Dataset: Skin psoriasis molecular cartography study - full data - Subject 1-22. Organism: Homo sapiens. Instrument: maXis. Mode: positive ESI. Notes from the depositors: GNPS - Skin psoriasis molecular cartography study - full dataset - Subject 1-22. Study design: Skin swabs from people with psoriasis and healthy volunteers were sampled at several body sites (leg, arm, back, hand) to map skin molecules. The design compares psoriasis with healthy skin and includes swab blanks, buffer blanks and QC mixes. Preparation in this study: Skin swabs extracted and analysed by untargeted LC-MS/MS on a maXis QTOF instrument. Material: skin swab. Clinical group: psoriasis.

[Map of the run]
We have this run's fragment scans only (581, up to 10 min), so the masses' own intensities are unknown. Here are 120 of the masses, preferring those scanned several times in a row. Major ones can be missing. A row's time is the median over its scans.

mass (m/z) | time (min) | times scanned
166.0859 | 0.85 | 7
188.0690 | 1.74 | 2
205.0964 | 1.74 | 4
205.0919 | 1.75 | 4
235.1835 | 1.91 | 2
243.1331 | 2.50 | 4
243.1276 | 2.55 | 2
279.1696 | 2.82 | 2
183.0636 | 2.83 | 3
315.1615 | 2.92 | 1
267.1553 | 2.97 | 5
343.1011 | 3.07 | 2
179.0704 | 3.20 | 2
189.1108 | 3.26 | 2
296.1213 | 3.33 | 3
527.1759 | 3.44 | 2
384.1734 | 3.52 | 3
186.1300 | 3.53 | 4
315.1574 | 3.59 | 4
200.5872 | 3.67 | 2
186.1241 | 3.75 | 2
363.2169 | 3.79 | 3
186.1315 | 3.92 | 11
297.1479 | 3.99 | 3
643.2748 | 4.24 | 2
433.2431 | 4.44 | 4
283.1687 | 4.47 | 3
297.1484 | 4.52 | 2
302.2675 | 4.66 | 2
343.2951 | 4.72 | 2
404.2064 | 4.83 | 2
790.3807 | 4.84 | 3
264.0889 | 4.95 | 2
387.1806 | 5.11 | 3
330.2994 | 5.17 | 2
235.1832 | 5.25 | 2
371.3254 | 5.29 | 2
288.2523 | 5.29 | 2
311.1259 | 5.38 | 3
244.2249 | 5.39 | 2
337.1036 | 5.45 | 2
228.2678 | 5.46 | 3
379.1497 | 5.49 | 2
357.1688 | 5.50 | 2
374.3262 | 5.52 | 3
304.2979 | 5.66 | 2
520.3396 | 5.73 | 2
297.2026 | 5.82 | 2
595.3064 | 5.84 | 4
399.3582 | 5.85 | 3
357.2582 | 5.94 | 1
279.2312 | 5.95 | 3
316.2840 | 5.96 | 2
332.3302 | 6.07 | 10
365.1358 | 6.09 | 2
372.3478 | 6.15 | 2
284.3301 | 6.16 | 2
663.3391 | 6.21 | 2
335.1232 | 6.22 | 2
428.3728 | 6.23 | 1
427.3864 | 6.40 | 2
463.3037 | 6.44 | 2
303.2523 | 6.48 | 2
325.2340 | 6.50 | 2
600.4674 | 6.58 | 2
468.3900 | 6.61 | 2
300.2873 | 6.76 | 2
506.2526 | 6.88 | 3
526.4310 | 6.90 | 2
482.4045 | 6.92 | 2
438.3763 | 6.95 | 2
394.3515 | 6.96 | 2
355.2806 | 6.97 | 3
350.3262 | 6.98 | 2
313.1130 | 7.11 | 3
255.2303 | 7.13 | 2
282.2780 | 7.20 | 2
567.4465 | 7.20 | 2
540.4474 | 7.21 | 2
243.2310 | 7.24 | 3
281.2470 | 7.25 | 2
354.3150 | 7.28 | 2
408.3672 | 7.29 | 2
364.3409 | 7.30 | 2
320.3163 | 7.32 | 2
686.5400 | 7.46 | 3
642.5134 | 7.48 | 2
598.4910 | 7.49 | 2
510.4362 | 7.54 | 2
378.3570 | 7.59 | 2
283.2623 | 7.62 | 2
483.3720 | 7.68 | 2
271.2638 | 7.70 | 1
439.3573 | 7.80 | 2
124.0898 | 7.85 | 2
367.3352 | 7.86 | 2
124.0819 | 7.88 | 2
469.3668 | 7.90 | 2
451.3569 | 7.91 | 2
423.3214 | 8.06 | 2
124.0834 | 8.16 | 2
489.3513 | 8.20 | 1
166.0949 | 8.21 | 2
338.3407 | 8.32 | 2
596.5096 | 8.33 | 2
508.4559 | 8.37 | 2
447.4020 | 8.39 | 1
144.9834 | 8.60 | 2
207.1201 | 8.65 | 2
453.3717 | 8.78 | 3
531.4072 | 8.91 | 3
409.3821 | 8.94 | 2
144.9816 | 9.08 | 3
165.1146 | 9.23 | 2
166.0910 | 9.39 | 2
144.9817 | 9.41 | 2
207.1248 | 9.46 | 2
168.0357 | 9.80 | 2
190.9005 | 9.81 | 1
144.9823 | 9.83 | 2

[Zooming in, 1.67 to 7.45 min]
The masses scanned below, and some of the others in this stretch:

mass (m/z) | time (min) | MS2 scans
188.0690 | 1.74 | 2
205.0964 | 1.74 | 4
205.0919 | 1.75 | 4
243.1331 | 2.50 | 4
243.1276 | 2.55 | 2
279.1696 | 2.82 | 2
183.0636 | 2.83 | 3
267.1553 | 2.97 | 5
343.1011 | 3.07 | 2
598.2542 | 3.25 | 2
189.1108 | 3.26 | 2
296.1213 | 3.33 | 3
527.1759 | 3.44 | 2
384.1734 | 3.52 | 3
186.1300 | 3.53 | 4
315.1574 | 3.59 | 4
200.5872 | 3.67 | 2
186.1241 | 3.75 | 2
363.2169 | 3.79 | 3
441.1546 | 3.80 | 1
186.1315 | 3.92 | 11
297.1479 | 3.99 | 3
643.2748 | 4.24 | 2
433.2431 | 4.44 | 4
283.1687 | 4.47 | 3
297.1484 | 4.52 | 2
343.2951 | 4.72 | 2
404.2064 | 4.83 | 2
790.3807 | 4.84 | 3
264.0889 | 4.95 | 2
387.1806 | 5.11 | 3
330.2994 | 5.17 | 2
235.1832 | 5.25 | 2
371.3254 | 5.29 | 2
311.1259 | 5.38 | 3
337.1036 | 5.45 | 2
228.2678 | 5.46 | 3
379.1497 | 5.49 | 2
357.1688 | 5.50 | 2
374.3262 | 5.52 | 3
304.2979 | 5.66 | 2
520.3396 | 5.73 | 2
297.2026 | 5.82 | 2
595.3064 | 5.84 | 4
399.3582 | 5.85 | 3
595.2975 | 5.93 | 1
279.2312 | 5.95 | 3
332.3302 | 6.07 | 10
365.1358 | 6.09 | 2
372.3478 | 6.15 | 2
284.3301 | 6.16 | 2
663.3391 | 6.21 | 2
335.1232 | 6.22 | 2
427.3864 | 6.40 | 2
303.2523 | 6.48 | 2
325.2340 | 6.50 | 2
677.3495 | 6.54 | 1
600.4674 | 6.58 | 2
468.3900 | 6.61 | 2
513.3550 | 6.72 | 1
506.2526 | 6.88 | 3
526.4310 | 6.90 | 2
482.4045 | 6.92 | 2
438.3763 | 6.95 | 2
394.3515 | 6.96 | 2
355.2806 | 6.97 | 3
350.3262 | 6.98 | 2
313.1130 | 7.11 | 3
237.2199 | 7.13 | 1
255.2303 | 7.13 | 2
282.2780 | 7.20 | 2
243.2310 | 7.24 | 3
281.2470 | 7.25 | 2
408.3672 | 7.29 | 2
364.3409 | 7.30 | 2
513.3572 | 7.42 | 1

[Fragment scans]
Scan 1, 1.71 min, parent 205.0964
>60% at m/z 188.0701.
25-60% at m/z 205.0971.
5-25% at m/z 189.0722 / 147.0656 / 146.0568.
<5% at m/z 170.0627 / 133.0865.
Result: [M+H]+ of C11H12N2O2; best candidate, uncertain: Tryptophan, NC(Cc1c[nH]c2ccccc12)C(=O)O. This scan alone may not settle the call.
Peaks: 188.0701: C11H10NO2+; 205.0971: C11H13N2O2+ (precursor)
Ranked candidates for C11H12N2O2 [M+H]+: Tryptophan, NC(Cc1c[nH]c2ccccc12)C(=O)O, p=67%; not listed, p=33%

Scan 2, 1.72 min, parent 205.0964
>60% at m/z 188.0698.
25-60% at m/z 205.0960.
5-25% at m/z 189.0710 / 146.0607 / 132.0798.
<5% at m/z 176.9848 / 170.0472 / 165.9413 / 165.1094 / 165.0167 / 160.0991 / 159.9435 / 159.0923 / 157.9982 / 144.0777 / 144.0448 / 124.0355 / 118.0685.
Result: [M+H]+ of C11H12N2O2, probably Tryptophan, NC(Cc1c[nH]c2ccccc12)C(=O)O.
Peaks: 132.0798: C9H10N+; 146.0607: C9H8NO+; 188.0698: C11H10NO2+; 205.0960: C11H13N2O2+ (precursor)
Ranked candidates for C11H12N2O2 [M+H]+: Tryptophan, NC(Cc1c[nH]c2ccccc12)C(=O)O, p=81%; not listed, p=19%

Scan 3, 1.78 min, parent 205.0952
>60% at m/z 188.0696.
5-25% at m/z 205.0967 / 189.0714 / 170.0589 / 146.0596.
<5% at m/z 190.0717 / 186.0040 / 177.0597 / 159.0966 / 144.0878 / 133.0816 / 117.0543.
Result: [M+H]+ of C11H12N2O2, probably Tryptophan, NC(Cc1c[nH]c2ccccc12)C(=O)O. Class: Indoles and derivatives.
Peaks: 146.0596: C9H8NO+; 170.0589: C11H8NO+; 188.0696: C11H10NO2+; 205.0967: C11H13N2O2+ (precursor)
Ranked candidates for C11H12N2O2 [M+H]+: Tryptophan, NC(Cc1c[nH]c2ccccc12)C(=O)O, p=82%; not listed, p=18%

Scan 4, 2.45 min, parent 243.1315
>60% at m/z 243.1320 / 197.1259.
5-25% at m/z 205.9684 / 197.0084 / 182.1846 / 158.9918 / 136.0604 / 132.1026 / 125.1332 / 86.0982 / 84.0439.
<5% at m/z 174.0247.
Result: Mass differences fit CH2O2 to 197.1259. Fragments with one fitting formula: 132.1026 C6H14NO2+, 84.0439 C4H6NO+. No confident formula. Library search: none.

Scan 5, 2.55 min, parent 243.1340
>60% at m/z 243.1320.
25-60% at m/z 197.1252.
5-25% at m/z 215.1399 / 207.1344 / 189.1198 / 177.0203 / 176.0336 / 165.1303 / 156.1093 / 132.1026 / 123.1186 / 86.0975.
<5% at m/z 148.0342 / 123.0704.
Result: C11H19N2O4+; most likely C11H18N2O4 as [M+H]+. No structure assigned.

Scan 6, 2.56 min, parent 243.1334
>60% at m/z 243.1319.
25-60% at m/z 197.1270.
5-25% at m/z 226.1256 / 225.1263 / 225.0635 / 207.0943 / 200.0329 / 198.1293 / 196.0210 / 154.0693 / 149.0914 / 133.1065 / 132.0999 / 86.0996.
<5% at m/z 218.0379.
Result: Ion formula C11H19N2O4+; adduct and structure open. This scan alone may not settle the call.

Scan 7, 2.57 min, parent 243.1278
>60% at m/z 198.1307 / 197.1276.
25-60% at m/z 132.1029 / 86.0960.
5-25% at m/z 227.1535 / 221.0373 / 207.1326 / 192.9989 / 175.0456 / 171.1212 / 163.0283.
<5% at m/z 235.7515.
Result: Fragments with one fitting formula: 86.0960 C5H12N+. Commonly read as 86.0960 (leucine or isoleucine immonium), though other structures fit. No confident formula. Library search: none.

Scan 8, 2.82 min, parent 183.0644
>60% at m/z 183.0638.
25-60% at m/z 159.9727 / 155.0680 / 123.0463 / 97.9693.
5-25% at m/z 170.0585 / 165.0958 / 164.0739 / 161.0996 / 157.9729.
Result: Ion formula C9H11O4+; adduct and structure open. This scan alone may not settle the call.

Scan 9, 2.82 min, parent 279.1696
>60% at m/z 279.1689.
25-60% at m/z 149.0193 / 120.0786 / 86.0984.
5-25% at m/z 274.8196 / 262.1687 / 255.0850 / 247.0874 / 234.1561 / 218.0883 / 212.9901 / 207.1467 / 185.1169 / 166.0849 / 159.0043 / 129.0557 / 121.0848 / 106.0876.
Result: Ion formula C15H23N2O3+; adduct and structure open.

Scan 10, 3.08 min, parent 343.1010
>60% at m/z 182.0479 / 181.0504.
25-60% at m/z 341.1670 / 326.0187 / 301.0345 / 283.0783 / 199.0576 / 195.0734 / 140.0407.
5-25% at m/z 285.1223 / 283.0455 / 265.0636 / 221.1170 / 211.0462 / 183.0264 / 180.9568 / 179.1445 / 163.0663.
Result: Ion formula C15H19O9+; adduct and structure open. This scan alone may not settle the call. Much of the strong signal is not assigned to this ion.

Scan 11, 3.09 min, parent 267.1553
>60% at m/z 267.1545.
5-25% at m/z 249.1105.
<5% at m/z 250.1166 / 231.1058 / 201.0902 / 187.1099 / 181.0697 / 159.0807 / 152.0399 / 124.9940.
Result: Best ion formula, uncertain: C13H24NaO4+. This scan alone may not settle the call.

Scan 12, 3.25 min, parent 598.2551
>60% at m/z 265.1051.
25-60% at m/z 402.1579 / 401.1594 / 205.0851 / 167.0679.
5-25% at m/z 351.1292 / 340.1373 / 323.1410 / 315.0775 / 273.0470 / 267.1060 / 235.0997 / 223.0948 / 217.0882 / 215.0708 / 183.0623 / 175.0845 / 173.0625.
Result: Best ion formula, uncertain: C34H36N3O7+.
Peaks: 167.0679: C7H9N3O2+•; 183.0623: C4H11N2O6+; 205.0851: C12H13O3+; 215.0708: C13H11O3+; 217.0882: C16H11N+•; 235.0997: C16H13NO+•; 315.0775: C19H11N2O3+; 340.1373: C16H22NO7+; 401.1594: C22H25O7+; 402.1579: C27H20N3O+

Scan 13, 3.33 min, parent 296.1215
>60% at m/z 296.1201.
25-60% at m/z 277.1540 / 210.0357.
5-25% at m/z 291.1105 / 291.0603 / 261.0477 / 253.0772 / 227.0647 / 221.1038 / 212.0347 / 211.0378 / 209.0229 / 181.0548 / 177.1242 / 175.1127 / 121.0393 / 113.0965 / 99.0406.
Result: [M+H]+ of C17H17N3S; best candidate, uncertain: c1ccc2c(c1)N=C(N1CCNCC1)c1ccccc1S2.

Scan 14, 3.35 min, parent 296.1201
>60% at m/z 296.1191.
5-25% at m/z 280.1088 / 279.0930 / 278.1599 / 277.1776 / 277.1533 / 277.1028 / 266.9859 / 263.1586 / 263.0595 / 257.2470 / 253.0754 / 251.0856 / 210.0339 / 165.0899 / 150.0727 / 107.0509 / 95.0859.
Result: Ion formula C17H18N3S+; adduct and structure open. This scan alone may not settle the call.

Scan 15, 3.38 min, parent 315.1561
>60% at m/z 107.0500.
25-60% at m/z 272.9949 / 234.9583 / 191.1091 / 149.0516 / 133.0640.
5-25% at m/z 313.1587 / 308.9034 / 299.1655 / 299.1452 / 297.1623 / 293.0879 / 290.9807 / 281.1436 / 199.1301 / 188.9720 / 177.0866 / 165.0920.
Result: Ion formula C19H23O4+; adduct and structure open. This scan alone may not settle the call. Much of the strong signal is not assigned to this ion.

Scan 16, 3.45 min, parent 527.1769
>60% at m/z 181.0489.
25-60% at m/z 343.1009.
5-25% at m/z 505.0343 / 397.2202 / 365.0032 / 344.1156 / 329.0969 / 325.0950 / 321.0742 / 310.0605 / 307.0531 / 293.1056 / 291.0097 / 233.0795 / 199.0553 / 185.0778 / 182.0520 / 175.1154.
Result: C24H31O13+; most likely C24H30O13 as [M+H]+. No structure assigned. This scan alone may not settle the call.
Peaks: 181.0489: C9H9O4+; 233.0795: C13H13O4+; 343.1009: C15H19O9+
Ranked candidates for C24H30O13 [M+H]+: COc1cc(C(=O)OCC2OC(Oc3cc(OC)c(OC)c(OC)c3)C(O)C(O)C2O)cc(OC)c1O, p=14%; not listed, p=86%

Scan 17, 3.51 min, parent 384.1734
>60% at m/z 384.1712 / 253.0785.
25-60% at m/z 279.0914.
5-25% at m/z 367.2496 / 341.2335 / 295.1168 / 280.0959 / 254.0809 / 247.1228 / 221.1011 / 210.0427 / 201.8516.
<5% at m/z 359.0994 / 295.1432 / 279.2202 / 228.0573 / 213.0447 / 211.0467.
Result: [M+H]+ of C21H25N3O2S; best candidate, uncertain: Quetiapine, OCCOCCN1CCN(C2=Nc3ccccc3Sc3ccccc32)CC1.
Peaks: 228.0573: C12H10N3S+; 247.1228: C17H15N2+; 253.0785: C15H13N2S+; 295.1168: C19H19OS+; 295.1432: C18H19N2O2+; 384.1712: C21H26N3O2S+ (precursor)
Ranked candidates for C21H25N3O2S [M+H]+: Quetiapine, OCCOCCN1CCN(C2=Nc3ccccc3Sc3ccccc32)CC1, p=58%; not listed, p=42%

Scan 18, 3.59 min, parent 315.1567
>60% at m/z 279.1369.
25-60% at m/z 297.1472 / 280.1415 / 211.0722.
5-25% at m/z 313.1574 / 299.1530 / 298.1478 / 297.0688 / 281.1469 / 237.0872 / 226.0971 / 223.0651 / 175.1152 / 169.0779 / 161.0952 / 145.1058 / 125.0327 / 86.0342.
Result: C19H23O4+; most likely C19H22O4 as [M+H]+. No structure assigned. This scan alone may not settle the call.
Peaks: 161.0952: C11H13O+; 279.1369: C19H19O2+; 297.1472: C19H21O3+

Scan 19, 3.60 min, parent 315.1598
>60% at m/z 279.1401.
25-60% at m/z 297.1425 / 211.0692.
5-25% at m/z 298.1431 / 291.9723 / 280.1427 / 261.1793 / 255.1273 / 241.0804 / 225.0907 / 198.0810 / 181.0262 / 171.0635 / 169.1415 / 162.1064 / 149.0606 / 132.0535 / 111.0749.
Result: C19H23O4+; most likely C19H22O4 as [M+H]+. No structure assigned.

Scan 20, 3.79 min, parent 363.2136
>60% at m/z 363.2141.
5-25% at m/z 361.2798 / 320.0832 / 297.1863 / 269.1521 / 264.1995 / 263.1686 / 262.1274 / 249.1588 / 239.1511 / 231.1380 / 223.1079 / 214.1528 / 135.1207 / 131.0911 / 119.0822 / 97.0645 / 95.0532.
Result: Best ion formula, uncertain: C21H31O5+. This scan alone may not settle the call.

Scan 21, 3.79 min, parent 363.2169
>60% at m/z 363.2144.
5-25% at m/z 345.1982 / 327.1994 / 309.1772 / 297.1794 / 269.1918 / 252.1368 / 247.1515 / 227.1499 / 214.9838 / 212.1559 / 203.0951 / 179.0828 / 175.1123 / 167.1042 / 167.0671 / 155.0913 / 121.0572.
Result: Ion formula C21H31O5+; adduct and structure open. This scan alone may not settle the call.

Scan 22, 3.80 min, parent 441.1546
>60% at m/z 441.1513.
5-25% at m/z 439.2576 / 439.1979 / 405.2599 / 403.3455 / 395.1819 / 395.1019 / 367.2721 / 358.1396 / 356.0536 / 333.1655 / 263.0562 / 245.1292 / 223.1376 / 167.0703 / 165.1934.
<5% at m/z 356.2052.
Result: Best ion formula, uncertain: C22H26NaO8+. This scan alone may not settle the call.

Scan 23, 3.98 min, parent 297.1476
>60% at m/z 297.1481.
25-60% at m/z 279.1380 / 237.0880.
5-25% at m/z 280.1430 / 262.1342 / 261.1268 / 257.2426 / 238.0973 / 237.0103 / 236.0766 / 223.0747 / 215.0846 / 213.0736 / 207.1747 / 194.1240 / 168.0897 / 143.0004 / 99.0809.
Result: C19H21O3+; most likely C19H20O3 as [M+H]+. No structure assigned.

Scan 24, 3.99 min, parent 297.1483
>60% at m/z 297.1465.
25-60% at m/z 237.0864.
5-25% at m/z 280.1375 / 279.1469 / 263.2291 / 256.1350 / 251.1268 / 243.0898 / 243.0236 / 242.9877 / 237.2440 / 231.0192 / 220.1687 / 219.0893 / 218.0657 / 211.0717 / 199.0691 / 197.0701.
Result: Ion formula C19H21O3+; adduct and structure open. This scan alone may not settle the call. Much of the strong signal is not assigned to this ion.

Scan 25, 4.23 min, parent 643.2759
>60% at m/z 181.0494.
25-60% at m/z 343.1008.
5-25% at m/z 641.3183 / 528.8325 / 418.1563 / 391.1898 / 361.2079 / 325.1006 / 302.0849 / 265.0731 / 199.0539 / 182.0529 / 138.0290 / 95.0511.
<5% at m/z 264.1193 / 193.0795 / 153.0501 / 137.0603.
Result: C34H43O12+; most likely C34H42O12 as [M+H]+. No structure assigned. This scan alone may not settle the call.
Peaks: 137.0603: C8H9O2+; 181.0494: C9H9O4+; 343.1008: C15H19O9+; 391.1898: C25H27O4+
Ranked candidates for C34H42O12 [M+H]+: COc1cc(C(=O)OCC2OC(OC(CCCCc3ccc(O)cc3)CCc3ccc(O)cc3)C(O)C(O)C2O)cc(OC)c1O (in silico), p=11%; not listed, p=89%

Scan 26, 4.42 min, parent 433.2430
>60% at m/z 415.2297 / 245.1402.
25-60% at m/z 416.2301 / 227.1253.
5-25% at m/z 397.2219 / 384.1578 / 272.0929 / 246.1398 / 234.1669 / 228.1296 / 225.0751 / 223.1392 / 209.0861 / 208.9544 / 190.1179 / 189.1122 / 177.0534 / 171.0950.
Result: Best ion formula, uncertain: C21H37O9+.

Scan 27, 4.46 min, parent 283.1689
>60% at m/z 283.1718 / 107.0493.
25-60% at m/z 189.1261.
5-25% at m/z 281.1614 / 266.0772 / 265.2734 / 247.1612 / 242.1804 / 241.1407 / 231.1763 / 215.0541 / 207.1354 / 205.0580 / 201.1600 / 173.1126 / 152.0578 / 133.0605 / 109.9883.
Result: Formula candidates: C19H23O2+, score 0.09. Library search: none.

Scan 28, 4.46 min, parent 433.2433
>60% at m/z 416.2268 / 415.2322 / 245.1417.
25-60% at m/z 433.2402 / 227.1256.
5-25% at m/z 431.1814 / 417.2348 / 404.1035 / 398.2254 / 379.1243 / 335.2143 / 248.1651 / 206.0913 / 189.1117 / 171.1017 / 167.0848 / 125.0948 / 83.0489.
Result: Best ion formula, uncertain: C21H37O9+.

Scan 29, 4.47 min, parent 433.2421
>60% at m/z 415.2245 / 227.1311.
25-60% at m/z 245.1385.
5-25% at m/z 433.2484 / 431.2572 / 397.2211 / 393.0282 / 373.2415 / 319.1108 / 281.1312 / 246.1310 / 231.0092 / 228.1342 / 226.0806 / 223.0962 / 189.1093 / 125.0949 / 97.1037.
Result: Best ion formula, uncertain: C22H33N4O5+. This scan alone may not settle the call.
Peaks: 226.0806: C9H12N3O4+; 227.1311: C15H17NO+•; 397.2211: C22H29N4O3+; 433.2484: C22H33N4O5+ (precursor)

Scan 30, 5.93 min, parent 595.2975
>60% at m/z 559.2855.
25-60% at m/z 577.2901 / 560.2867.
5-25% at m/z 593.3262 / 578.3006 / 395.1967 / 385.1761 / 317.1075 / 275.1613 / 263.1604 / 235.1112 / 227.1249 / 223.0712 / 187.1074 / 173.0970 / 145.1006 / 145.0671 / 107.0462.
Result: Mass differences fit H2O to 577.2901. Fragments with one fitting formula: 145.1006 C11H13+. No confident formula. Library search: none.

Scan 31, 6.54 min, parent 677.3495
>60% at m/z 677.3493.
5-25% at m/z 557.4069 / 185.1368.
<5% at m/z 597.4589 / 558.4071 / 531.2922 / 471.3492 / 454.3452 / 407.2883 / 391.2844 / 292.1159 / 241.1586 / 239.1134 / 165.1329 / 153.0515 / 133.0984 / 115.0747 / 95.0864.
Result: Mass differences fit C6H10O4 to 531.2922. Fragments with one fitting formula: 95.0864 C7H11+. No confident formula. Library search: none.

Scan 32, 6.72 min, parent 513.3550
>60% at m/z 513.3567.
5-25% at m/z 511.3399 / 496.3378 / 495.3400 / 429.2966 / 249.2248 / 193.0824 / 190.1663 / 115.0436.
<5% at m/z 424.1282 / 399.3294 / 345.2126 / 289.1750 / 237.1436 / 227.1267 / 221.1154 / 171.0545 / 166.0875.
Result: Best ion formula, uncertain: C32H49O5+. This scan alone may not settle the call.

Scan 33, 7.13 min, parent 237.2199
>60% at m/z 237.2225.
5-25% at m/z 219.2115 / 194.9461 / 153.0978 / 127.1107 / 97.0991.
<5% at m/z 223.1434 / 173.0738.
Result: Ion formula C16H29O+; adduct and structure open. This scan alone may not settle the call.

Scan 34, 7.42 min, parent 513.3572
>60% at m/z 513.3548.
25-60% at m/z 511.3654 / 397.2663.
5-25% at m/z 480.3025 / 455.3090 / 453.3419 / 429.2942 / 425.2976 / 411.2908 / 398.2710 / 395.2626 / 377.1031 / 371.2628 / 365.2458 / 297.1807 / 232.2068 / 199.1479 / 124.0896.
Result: Best ion formula, uncertain: C32H49O5+. This scan alone may not settle the call. Much of the strong signal is not assigned to this ion.

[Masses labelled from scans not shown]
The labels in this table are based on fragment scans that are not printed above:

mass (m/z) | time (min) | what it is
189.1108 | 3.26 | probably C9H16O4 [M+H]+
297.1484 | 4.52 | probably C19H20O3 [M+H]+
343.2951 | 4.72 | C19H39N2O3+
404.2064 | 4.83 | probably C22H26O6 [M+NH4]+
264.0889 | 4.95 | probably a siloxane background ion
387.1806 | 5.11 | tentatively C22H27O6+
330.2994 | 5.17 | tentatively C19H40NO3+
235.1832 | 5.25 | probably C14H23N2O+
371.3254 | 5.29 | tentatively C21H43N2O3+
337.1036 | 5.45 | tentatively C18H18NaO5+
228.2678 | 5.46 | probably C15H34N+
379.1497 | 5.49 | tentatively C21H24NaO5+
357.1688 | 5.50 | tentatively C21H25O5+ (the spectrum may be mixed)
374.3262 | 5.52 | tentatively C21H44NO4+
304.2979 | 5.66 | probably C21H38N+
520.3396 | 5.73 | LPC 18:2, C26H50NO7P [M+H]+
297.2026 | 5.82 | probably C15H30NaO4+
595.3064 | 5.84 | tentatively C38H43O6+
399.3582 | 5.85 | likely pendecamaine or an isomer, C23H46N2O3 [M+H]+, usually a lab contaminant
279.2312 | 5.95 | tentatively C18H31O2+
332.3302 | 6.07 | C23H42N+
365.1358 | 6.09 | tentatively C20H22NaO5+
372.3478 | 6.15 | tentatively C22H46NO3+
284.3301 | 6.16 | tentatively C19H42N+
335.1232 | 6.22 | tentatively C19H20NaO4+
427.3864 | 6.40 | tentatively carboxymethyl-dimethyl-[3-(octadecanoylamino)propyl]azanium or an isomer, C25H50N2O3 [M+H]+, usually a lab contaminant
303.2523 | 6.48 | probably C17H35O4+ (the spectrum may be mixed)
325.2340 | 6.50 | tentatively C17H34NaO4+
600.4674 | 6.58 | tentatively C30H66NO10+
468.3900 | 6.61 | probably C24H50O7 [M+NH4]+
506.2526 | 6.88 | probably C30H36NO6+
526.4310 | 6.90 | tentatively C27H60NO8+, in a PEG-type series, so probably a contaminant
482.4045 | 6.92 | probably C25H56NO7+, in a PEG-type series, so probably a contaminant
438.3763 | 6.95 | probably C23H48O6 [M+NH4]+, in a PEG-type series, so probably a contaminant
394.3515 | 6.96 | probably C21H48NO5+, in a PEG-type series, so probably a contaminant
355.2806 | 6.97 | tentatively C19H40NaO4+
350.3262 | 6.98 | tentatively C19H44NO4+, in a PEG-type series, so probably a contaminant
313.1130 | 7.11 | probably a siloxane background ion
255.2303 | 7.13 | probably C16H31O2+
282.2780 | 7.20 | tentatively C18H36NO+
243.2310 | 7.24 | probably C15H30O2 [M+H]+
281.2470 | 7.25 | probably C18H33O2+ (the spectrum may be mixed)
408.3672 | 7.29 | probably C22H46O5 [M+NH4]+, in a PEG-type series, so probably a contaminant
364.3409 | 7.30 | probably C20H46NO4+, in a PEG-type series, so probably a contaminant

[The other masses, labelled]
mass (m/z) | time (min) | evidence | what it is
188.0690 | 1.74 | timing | probably [M+H-NH3]+ of the molecule that gives 205.0964 (likely Tryptophan)
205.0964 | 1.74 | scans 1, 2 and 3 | likely Tryptophan, C11H12N2O2 [M+H]+
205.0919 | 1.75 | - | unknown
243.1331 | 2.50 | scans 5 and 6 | probably C11H18N2O4 [M+H]+
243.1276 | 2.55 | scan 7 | unknown
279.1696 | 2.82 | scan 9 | probably C15H23N2O3+
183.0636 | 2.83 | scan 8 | probably C9H11O4+
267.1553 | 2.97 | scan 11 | tentatively C13H24NaO4+
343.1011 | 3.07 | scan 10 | probably C15H19O9+ (the spectrum may be mixed)
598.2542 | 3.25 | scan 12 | tentatively C34H36N3O7+
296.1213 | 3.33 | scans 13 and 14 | tentatively c1ccc2c(c1)N=C(N1CCNCC1)c1ccccc1S2, C17H17N3S [M+H]+
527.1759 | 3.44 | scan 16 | probably C24H30O13 [M+H]+
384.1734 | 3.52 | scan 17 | tentatively Quetiapine, C21H25N3O2S [M+H]+
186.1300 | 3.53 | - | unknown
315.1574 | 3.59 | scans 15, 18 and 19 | probably C19H22O4 [M+H]+
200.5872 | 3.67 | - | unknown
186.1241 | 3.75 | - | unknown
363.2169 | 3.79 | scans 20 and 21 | tentatively C21H31O5+
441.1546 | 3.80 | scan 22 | tentatively C22H26NaO8+
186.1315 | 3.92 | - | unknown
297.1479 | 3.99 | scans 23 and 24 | probably C19H20O3 [M+H]+
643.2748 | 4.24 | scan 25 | probably C34H42O12 [M+H]+
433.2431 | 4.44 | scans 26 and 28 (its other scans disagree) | tentatively C21H37O9+
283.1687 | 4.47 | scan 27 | unknown
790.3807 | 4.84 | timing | probably [2M+NH4]+ of the molecule that gives 404.2064 (C22H26O6)
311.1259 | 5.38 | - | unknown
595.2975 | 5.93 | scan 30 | unknown
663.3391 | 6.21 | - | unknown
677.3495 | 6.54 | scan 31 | unknown
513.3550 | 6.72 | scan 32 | tentatively C32H49O5+
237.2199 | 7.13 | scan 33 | probably C16H29O+
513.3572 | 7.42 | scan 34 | tentatively C32H49O5+ (the spectrum may be mixed)

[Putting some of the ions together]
- At 1.74 min, 2 masses probably come from one molecule, likely Tryptophan (C11H12N2O2): 205.0964 [M+H]+ and 188.0690 [M+H-NH3]+.
- At 4.83 min, 2 masses probably come from one molecule, C22H26O6: 404.2064 [M+NH4]+ and 790.3807 [2M+NH4]+.